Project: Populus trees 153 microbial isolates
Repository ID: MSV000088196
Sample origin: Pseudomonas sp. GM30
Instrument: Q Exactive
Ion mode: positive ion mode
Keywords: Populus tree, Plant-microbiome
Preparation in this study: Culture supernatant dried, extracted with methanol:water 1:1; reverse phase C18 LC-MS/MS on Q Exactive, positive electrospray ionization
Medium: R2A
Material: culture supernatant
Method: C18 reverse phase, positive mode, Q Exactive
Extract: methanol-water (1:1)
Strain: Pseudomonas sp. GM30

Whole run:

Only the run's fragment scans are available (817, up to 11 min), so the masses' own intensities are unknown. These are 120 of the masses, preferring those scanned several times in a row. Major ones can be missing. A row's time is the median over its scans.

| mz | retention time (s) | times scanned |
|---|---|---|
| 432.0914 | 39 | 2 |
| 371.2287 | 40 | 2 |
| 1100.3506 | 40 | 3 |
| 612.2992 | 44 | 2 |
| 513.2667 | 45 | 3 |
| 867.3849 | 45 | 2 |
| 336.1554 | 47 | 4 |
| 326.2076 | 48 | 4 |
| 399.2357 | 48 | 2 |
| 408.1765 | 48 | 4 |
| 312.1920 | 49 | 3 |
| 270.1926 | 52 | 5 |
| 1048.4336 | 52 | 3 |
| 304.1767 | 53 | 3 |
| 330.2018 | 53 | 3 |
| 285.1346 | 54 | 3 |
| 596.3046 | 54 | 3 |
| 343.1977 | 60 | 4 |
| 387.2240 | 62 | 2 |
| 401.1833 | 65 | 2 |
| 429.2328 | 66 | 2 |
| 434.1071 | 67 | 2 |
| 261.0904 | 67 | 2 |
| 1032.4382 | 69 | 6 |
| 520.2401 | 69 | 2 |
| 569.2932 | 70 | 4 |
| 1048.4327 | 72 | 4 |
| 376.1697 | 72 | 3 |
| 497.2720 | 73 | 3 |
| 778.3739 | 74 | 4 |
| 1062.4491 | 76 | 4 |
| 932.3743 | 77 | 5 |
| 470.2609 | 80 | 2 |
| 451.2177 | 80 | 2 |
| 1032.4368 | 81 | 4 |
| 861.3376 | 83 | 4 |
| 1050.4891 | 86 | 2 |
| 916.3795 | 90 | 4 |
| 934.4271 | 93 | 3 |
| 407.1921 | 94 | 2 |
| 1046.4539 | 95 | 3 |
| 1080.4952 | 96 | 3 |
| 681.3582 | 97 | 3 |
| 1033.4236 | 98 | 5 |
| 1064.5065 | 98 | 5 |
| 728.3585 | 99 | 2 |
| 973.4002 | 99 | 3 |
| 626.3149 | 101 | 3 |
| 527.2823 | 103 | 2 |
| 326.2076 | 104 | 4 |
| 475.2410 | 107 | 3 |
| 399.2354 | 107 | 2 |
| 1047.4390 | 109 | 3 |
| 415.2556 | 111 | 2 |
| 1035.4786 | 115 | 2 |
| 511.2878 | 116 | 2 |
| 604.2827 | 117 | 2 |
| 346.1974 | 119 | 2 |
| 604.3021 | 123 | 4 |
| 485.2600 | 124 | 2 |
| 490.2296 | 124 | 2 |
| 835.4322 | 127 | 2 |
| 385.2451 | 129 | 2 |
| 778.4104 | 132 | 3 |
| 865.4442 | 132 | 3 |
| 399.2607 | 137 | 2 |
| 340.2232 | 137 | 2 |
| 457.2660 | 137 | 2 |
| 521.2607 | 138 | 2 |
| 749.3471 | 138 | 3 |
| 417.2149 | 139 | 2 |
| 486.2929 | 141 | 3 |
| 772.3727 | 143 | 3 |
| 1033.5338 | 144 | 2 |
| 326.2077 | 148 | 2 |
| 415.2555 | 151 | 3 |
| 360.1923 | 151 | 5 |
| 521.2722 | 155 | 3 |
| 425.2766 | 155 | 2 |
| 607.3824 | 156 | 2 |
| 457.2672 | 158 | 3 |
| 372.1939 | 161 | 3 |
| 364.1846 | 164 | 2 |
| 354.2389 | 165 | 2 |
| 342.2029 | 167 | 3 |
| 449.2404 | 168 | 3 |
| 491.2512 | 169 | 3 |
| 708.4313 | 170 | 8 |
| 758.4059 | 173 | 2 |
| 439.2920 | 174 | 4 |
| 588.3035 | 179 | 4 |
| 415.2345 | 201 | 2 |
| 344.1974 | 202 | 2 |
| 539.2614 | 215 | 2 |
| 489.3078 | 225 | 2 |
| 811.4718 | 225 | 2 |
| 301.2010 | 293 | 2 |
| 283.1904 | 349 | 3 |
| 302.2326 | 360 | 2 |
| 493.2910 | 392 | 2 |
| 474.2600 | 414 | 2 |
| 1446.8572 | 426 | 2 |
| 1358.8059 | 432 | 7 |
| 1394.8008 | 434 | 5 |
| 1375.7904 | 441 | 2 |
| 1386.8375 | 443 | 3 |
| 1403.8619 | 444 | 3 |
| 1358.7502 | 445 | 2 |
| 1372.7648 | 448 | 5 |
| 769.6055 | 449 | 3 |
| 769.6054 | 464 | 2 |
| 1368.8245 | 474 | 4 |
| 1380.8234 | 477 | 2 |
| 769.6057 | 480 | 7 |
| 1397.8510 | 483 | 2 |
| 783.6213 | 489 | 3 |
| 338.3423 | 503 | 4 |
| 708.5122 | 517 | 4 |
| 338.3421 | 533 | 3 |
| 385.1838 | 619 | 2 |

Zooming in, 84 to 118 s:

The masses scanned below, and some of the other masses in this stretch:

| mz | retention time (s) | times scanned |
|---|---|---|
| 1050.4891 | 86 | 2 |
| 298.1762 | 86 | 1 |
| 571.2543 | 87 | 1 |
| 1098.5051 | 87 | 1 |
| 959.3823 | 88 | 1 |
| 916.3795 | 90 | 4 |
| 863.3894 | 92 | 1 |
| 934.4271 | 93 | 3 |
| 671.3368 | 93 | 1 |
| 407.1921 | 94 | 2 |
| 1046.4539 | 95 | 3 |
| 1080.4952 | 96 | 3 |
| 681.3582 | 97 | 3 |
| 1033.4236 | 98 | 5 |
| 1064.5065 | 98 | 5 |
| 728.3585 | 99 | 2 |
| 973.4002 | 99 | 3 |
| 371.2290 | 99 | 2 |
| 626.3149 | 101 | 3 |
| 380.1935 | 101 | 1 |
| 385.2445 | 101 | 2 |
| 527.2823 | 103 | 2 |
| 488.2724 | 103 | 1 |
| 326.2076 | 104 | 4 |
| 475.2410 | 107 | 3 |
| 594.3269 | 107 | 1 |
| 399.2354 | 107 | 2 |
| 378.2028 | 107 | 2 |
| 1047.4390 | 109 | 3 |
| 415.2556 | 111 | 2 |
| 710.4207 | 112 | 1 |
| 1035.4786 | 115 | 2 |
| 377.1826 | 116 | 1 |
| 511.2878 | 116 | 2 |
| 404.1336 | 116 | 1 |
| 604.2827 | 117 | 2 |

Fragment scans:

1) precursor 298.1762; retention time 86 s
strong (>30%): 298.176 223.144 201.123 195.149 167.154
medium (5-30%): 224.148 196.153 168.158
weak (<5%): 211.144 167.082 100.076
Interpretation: Ion formula probably C14H24N3O4+. Confidence 0.52.
Peaks: 298.176: precursor | 223.144: C12H19N2O2+ (C2H5NO2 lost) | 201.123: C9H17N2O3+ (C5H7NO lost) | 195.149: C11H19N2O+ | 167.154: C10H19N2+

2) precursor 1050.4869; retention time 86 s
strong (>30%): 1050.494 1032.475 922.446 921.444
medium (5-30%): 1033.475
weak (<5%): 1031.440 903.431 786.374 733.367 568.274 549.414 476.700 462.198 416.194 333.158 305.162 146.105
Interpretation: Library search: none. No formula scored well. Losses from the precursor: H2O to 1032.475, C5H7NO3 to 921.444.

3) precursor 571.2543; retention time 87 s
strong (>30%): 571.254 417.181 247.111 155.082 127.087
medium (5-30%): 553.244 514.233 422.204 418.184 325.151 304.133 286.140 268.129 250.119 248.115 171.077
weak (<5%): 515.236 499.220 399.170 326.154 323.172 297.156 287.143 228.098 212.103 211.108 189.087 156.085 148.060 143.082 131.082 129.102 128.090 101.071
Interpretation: Ion C24H39N6O8S+, likely [M+H]+ of C24H38N6O8S; structure open. Confidence 0.99.
Structure candidates for C24H38N6O8S [M+H]+, most likely first: CSCCC(NC(=O)C1CCCN1C(=O)CNC(=O)C1CC(O)CN1C(=O)C1CCCN1C(=O)CN)C(=O)O (in silico) (0.12) | not listed (0.88)
Peaks: 571.254: precursor | 553.244: C24H37N6O7S+ (H2O lost) | 514.233: C22H36N5O7S+ (C2H3NO lost) | 422.204: C19H28N5O6+ | 417.181: C17H29N4O6S+ | 325.151: C14H21N4O5+ | 297.156: C13H21N4O4+ | 286.140: C12H20N3O5+ | 268.129: C12H18N3O4+ | 250.119: C12H16N3O3+ | 228.098: C9H14N3O4+ | 171.077: C7H11N2O3+ | 155.082: C7H11N2O2+ | 127.087: C6H11N2O+

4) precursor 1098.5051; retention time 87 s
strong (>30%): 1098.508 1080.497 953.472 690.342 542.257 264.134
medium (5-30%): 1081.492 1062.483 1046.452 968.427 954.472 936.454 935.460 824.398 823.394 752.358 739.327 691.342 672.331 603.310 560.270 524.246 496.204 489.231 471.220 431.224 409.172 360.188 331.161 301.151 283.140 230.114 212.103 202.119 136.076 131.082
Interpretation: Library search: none. No formula scored well. Losses from the precursor: H2O to 1080.497, 2 H2O to 1062.483, C6H10O5 to 936.454. Low-mass fragments fit 136.076 C8H10NO+, 131.082 C5H11N2O2+. Commonly read as 136.076 (tyrosine immonium), though other structures fit.

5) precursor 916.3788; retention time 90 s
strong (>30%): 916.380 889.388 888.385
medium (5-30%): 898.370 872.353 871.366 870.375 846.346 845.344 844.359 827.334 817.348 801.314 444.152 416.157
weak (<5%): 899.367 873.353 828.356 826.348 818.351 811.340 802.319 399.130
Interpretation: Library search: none. No formula scored well. Losses from the precursor: H2O to 898.370, CO to 888.385, CH2O2 to 870.375.

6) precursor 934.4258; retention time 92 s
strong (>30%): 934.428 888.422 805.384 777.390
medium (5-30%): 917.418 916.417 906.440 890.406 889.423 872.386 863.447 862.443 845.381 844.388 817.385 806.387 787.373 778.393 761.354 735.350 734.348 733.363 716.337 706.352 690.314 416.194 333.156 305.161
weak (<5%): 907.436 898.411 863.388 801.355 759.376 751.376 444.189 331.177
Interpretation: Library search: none. No formula scored well. Losses from the precursor: H2O to 916.417, CH2O2 to 888.422, C5H7NO3 to 805.384.

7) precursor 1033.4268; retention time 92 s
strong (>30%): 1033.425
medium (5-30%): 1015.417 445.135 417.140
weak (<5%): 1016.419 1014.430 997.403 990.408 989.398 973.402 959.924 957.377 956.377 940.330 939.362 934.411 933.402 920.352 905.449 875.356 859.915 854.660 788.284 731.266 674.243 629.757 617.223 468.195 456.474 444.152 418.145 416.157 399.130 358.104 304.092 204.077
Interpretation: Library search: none. No formula scored well. Losses from the precursor: H2O to 1015.417, 2 H2O to 997.403.

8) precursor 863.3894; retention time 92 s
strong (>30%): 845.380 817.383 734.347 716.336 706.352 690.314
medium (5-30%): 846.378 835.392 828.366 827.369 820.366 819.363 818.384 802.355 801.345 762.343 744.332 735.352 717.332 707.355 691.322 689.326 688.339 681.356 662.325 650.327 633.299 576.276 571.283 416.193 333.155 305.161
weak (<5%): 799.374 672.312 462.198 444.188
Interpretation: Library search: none. No formula scored well. Losses from the precursor: H2O to 845.380, CH2O2 to 817.383, C5H7NO3 to 734.347, C6H10O4 to 717.332.

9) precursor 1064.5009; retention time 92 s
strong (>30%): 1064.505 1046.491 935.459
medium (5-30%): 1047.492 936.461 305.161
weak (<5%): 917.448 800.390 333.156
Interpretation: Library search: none. No formula scored well. Losses from the precursor: H2O to 1046.491, C5H7NO3 to 935.459.

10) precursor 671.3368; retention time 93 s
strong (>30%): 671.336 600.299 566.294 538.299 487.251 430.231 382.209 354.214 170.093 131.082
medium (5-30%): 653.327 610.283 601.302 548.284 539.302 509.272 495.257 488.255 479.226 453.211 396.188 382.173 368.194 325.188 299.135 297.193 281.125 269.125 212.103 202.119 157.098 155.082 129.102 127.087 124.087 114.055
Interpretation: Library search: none. No formula scored well. Losses from the precursor: H2O to 653.327. Low-mass fragments fit 170.093 C7H12N3O2+, 157.098 C7H13N2O2+, 155.082 C7H11N2O2+, 131.082 C5H11N2O2+, 129.102 C6H13N2O+, 127.087 C6H11N2O+, 124.087 C6H10N3+, 114.055 C5H8NO2+.

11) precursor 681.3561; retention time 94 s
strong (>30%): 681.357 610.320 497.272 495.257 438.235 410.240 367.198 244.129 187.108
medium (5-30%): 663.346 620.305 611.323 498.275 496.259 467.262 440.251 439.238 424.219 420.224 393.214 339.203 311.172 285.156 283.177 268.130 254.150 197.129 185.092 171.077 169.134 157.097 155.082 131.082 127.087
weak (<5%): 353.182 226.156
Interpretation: Ion C30H49N8O10+, likely [M+H]+ of C30H48N8O10; structure open. Confidence 0.82.
Structure candidates for C30H48N8O10 [M+H]+, most likely first: CC(N)C(=O)N1CC(O)CC1C(=O)NCC(=O)N1CCCC1C(=O)NC(C(=O)NCC(=O)N1CCCC1C(=O)NC(C)C(=O)O)C(C)C (in silico) (0.13) | not listed (0.87)
Peaks: 681.357: precursor | 663.346: C30H47N8O9+ (H2O lost) | 620.305: C28H42N7O9+ (C2H7NO lost) | 610.320: C27H44N7O9+ (C3H5NO lost) | 497.272: C22H37N6O7+ | 495.257: C22H35N6O7+ | 311.172: C14H23N4O4+ | 285.156: C12H21N4O4+ | 283.177: C13H23N4O3+ | 268.130: C12H18N3O4+ | 254.150: C12H20N3O3+ | 244.129: C10H18N3O4+ | 226.156: C11H20N3O2+ | 197.129: C10H17N2O2+ | 187.108: C8H15N2O3+ | 185.092: C8H13N2O3+ | 171.077: C7H11N2O3+ | 169.134: C9H17N2O+ | 157.097: C7H13N2O2+ | 155.082: C7H11N2O2+ | 131.082: C5H11N2O2+ | 127.087: C6H11N2O+

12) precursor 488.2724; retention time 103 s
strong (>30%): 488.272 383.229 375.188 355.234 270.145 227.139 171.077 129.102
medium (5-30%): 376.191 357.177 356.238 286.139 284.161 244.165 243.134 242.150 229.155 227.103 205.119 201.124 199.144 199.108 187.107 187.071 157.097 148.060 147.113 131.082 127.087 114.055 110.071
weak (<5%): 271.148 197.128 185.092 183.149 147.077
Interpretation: Ion C21H38N5O8+, likely [M+H]+ of C21H37N5O8; structure open. Confidence 0.95.
Peaks: 488.272: precursor | 383.229: C18H31N4O5+ | 375.188: C15H27N4O7+ | 357.177: C15H25N4O6+ | 286.139: C12H20N3O5+ | 284.161: C13H22N3O4+ | 270.145: C12H20N3O4+ | 244.165: C11H22N3O3+ | 243.134: C11H19N2O4+ | 242.150: C11H20N3O3+ | 229.155: C11H21N2O3+ | 227.139: C11H19N2O3+ | 227.103: C10H15N2O4+ | 205.119: C8H17N2O4+ | 201.124: C9H17N2O3+ | 199.144: C10H19N2O2+ | 199.108: C9H15N2O3+ | 197.128: C10H17N2O2+ | 187.107: C8H15N2O3+ | 187.071: C7H11N2O4+ | 185.092: C8H13N2O3+ | 183.149: C10H19N2O+ | 171.077: C7H11N2O3+ | 157.097: C7H13N2O2+ | 148.060: C5H10NO4+ | 147.113: C6H15N2O2+ | 147.077: C5H11N2O3+ | 131.082: C5H11N2O2+ | 129.102: C6H13N2O+ | 127.087: C6H11N2O+ | 114.055: C5H8NO2+ | 110.071: C5H8N3+

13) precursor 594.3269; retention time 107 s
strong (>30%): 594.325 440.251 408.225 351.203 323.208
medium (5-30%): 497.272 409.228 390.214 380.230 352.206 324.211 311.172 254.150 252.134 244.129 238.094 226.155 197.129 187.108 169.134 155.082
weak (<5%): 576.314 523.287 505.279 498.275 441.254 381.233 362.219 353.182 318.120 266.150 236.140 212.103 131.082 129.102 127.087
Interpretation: Ion C27H44N7O8+, likely [M+H]+ of C27H43N7O8; structure open. Confidence 0.91.
Peaks: 594.325: precursor | 576.314: C27H42N7O7+ (H2O lost) | 523.287: C24H39N6O7+ (C3H5NO lost) | 497.272: C22H37N6O7+ (C5H7NO lost) | 440.251: C20H34N5O6+ | 408.225: C19H30N5O5+ | 390.214: C19H28N5O4+ | 362.219: C18H28N5O3+ | 353.182: C16H25N4O5+ | 323.208: C16H27N4O3+ | 318.120: C14H16N5O4+ | 266.150: C13H20N3O3+ | 254.150: C12H20N3O3+ | 252.134: C12H18N3O3+ | 244.129: C10H18N3O4+ | 238.094: C9H12N5O3+ | 236.140: C12H18N3O2+ | 226.155: C11H20N3O2+ | 212.103: C9H14N3O3+ | 197.129: C10H17N2O2+ | 187.108: C8H15N2O3+ | 169.134: C9H17N2O+ | 155.082: C7H11N2O2+ | 131.082: C5H11N2O2+ | 127.087: C6H11N2O+

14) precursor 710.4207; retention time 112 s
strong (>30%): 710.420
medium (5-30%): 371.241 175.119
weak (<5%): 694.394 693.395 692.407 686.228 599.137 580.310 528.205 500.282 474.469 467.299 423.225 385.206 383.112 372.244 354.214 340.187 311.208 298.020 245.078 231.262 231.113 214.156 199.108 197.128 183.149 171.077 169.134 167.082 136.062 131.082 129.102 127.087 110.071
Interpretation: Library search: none. No formula scored well. Losses from the precursor: NH3 to 693.395. Low-mass fragments fit 171.077 C7H11N2O3+, 169.134 C9H17N2O+, 167.082 C8H11N2O2+, 136.062 C5H6N5+, 131.082 C5H11N2O2+, 129.102 C6H13N2O+, 127.087 C6H11N2O+, 110.071 C5H8N3+.

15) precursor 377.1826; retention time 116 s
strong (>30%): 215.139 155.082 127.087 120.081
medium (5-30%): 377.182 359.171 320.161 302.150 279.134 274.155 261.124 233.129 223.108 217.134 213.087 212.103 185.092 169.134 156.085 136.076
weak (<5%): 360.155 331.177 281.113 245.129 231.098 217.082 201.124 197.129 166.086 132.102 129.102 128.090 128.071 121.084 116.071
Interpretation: Ion C18H25N4O5+, likely [M+H]+ of C18H24N4O5; structure open. Confidence 0.99.
Structure candidates for C18H24N4O5 [M+H]+, most likely first: NCC(=O)N1CCCC1C(=O)NC(Cc1ccccc1)C(=O)NCC(=O)O (in silico) (0.20) | not listed (0.80)
Peaks: 377.182: precursor | 359.171: C18H23N4O4+ (H2O lost) | 320.161: C16H22N3O4+ (C2H3NO lost) | 302.150: C16H20N3O3+ (C2H5NO2 lost) | 279.134: C14H19N2O4+ (C4H6N2O lost) | 274.155: C15H20N3O2+ | 261.124: C14H17N2O3+ | 245.129: C14H17N2O2+ | 233.129: C13H17N2O2+ | 231.098: C9H15N2O5+ | 223.108: C11H15N2O3+ | 217.134: C13H17N2O+ | 215.139: C10H19N2O3+ | 213.087: C9H13N2O4+ | 212.103: C9H14N3O3+ | 201.124: C9H17N2O3+ | 185.092: C8H13N2O3+ | 169.134: C9H17N2O+ | 166.086: C9H12NO2+ | 155.082: C7H11N2O2+ | 136.076: C8H10NO+ | 127.087: C6H11N2O+ | 120.081: C8H10N+

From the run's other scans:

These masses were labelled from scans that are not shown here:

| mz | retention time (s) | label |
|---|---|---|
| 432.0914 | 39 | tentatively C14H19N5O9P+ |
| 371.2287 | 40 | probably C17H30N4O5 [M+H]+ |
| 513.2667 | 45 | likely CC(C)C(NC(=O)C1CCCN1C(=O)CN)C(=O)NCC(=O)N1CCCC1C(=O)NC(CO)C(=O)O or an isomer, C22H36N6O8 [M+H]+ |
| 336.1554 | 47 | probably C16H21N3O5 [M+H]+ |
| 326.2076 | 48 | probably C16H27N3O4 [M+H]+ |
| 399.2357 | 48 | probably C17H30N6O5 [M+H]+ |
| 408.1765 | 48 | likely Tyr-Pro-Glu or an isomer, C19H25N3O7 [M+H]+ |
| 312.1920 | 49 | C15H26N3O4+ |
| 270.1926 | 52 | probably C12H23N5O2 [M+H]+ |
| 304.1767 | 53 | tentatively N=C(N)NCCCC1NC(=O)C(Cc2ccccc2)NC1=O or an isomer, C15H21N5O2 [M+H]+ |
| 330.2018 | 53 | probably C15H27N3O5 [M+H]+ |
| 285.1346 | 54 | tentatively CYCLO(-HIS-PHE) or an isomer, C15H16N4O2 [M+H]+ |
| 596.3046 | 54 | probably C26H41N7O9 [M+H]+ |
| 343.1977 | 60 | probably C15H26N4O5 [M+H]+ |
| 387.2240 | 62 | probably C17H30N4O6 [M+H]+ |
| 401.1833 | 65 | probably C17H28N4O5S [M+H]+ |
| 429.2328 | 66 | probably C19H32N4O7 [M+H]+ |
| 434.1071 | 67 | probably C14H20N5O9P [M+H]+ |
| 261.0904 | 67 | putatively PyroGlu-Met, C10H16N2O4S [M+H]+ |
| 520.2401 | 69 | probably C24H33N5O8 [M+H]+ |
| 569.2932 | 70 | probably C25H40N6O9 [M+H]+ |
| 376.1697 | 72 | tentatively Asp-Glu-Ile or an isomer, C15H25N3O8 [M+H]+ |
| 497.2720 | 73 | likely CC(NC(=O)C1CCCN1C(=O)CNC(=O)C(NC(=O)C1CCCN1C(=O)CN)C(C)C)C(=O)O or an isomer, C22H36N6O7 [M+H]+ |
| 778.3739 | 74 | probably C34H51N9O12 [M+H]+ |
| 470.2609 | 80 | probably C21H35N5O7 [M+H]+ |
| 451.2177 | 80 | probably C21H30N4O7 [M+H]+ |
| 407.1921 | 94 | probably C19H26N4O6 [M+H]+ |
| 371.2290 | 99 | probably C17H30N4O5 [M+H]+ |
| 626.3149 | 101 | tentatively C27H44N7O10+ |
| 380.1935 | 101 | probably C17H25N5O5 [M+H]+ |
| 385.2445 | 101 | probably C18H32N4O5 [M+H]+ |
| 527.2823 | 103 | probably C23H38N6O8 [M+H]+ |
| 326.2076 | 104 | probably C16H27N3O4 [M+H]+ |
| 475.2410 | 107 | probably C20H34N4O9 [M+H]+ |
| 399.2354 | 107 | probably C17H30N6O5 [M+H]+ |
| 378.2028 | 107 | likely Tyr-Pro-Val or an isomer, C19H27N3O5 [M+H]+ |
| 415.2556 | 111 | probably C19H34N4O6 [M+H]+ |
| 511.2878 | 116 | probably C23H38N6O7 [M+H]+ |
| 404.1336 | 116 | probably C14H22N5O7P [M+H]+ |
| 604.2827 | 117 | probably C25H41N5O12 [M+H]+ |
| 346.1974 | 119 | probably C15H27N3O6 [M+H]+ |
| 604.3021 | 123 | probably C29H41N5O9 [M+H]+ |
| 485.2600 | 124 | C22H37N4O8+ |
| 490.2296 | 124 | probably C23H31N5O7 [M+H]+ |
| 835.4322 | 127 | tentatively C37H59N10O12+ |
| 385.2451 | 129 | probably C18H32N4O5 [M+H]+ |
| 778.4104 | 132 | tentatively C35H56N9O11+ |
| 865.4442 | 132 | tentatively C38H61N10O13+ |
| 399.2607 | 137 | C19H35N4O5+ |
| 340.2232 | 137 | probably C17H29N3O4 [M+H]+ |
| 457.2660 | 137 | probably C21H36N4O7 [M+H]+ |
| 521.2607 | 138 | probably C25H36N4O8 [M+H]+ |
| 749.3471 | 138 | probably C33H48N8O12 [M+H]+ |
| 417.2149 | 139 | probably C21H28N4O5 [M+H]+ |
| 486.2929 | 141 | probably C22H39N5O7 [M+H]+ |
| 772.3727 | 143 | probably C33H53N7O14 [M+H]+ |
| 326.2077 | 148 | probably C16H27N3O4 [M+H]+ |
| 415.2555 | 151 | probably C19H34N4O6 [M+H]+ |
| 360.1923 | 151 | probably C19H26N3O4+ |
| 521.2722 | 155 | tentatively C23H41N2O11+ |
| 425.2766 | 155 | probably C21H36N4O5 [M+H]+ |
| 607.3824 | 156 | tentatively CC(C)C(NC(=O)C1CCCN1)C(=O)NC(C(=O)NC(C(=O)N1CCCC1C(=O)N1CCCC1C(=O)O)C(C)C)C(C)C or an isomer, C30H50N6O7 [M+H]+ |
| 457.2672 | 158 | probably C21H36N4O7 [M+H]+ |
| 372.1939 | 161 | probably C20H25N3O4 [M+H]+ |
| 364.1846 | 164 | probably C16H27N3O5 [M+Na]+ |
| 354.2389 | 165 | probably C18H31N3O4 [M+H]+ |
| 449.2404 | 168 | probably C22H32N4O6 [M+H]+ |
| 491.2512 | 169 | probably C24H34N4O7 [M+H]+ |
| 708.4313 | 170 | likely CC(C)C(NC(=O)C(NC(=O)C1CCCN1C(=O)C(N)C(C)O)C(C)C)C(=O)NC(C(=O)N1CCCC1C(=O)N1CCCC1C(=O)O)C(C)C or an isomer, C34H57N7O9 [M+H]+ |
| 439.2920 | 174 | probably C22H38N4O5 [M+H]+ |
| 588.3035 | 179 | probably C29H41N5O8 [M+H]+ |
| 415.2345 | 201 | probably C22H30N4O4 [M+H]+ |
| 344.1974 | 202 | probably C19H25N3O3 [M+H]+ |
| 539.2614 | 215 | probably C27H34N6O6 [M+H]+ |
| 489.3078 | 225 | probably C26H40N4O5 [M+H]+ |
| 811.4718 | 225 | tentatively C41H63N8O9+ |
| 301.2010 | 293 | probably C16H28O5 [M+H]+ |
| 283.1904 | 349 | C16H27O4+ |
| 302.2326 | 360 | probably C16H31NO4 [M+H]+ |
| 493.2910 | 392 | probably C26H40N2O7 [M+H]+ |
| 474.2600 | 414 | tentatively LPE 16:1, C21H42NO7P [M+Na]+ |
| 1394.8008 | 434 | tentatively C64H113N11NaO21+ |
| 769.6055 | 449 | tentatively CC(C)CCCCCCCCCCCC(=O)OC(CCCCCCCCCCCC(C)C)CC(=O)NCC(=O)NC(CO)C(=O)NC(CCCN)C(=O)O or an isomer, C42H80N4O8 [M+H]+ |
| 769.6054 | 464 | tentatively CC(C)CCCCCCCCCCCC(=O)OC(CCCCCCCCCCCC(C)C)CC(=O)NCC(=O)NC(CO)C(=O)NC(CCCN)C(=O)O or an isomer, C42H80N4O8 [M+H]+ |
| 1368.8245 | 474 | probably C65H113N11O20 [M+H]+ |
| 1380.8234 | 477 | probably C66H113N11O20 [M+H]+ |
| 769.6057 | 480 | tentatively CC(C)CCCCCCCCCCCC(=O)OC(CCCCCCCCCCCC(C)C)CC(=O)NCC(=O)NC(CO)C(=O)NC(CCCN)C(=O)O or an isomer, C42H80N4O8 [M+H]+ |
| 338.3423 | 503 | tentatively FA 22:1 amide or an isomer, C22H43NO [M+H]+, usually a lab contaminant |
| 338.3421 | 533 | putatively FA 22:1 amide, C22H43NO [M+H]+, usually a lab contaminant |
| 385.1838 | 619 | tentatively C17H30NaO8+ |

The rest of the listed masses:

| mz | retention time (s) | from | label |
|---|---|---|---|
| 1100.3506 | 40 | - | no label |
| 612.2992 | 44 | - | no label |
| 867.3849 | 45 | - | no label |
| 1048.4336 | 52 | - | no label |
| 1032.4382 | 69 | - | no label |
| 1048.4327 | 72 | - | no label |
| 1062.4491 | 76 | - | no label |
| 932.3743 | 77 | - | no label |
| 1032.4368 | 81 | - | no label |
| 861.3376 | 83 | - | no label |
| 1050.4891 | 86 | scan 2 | no label |
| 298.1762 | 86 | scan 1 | tentatively C14H24N3O4+ |
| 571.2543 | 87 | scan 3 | probably C24H38N6O8S [M+H]+ |
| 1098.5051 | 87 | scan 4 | no label |
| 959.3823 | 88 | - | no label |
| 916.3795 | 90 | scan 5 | no label |
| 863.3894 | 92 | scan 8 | no label |
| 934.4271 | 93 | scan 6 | no label |
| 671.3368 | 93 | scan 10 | no label |
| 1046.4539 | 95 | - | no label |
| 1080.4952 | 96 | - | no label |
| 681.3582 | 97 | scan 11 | probably C30H48N8O10 [M+H]+ |
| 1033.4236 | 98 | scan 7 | no label |
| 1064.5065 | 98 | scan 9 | no label |
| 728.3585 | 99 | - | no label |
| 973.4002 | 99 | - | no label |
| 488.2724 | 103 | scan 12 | probably C21H37N5O8 [M+H]+ |
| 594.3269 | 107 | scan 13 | probably C27H43N7O8 [M+H]+ |
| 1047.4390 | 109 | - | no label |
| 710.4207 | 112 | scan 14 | no label |
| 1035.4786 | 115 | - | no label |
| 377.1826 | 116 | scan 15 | probably C18H24N4O5 [M+H]+ |
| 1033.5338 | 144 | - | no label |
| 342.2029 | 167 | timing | probably [M+H]+ of the molecule that gives 364.1846 (C16H27N3O5) |
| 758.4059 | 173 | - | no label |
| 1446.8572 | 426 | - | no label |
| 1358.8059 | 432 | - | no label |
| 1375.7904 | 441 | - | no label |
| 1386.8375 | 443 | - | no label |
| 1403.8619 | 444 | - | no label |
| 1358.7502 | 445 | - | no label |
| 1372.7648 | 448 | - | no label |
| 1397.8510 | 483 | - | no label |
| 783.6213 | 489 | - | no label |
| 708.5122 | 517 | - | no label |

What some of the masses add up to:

- At 164 s, 2 masses probably come from one molecule, C16H27N3O5: 364.1846 [M+Na]+ and 342.2029 [M+H]+.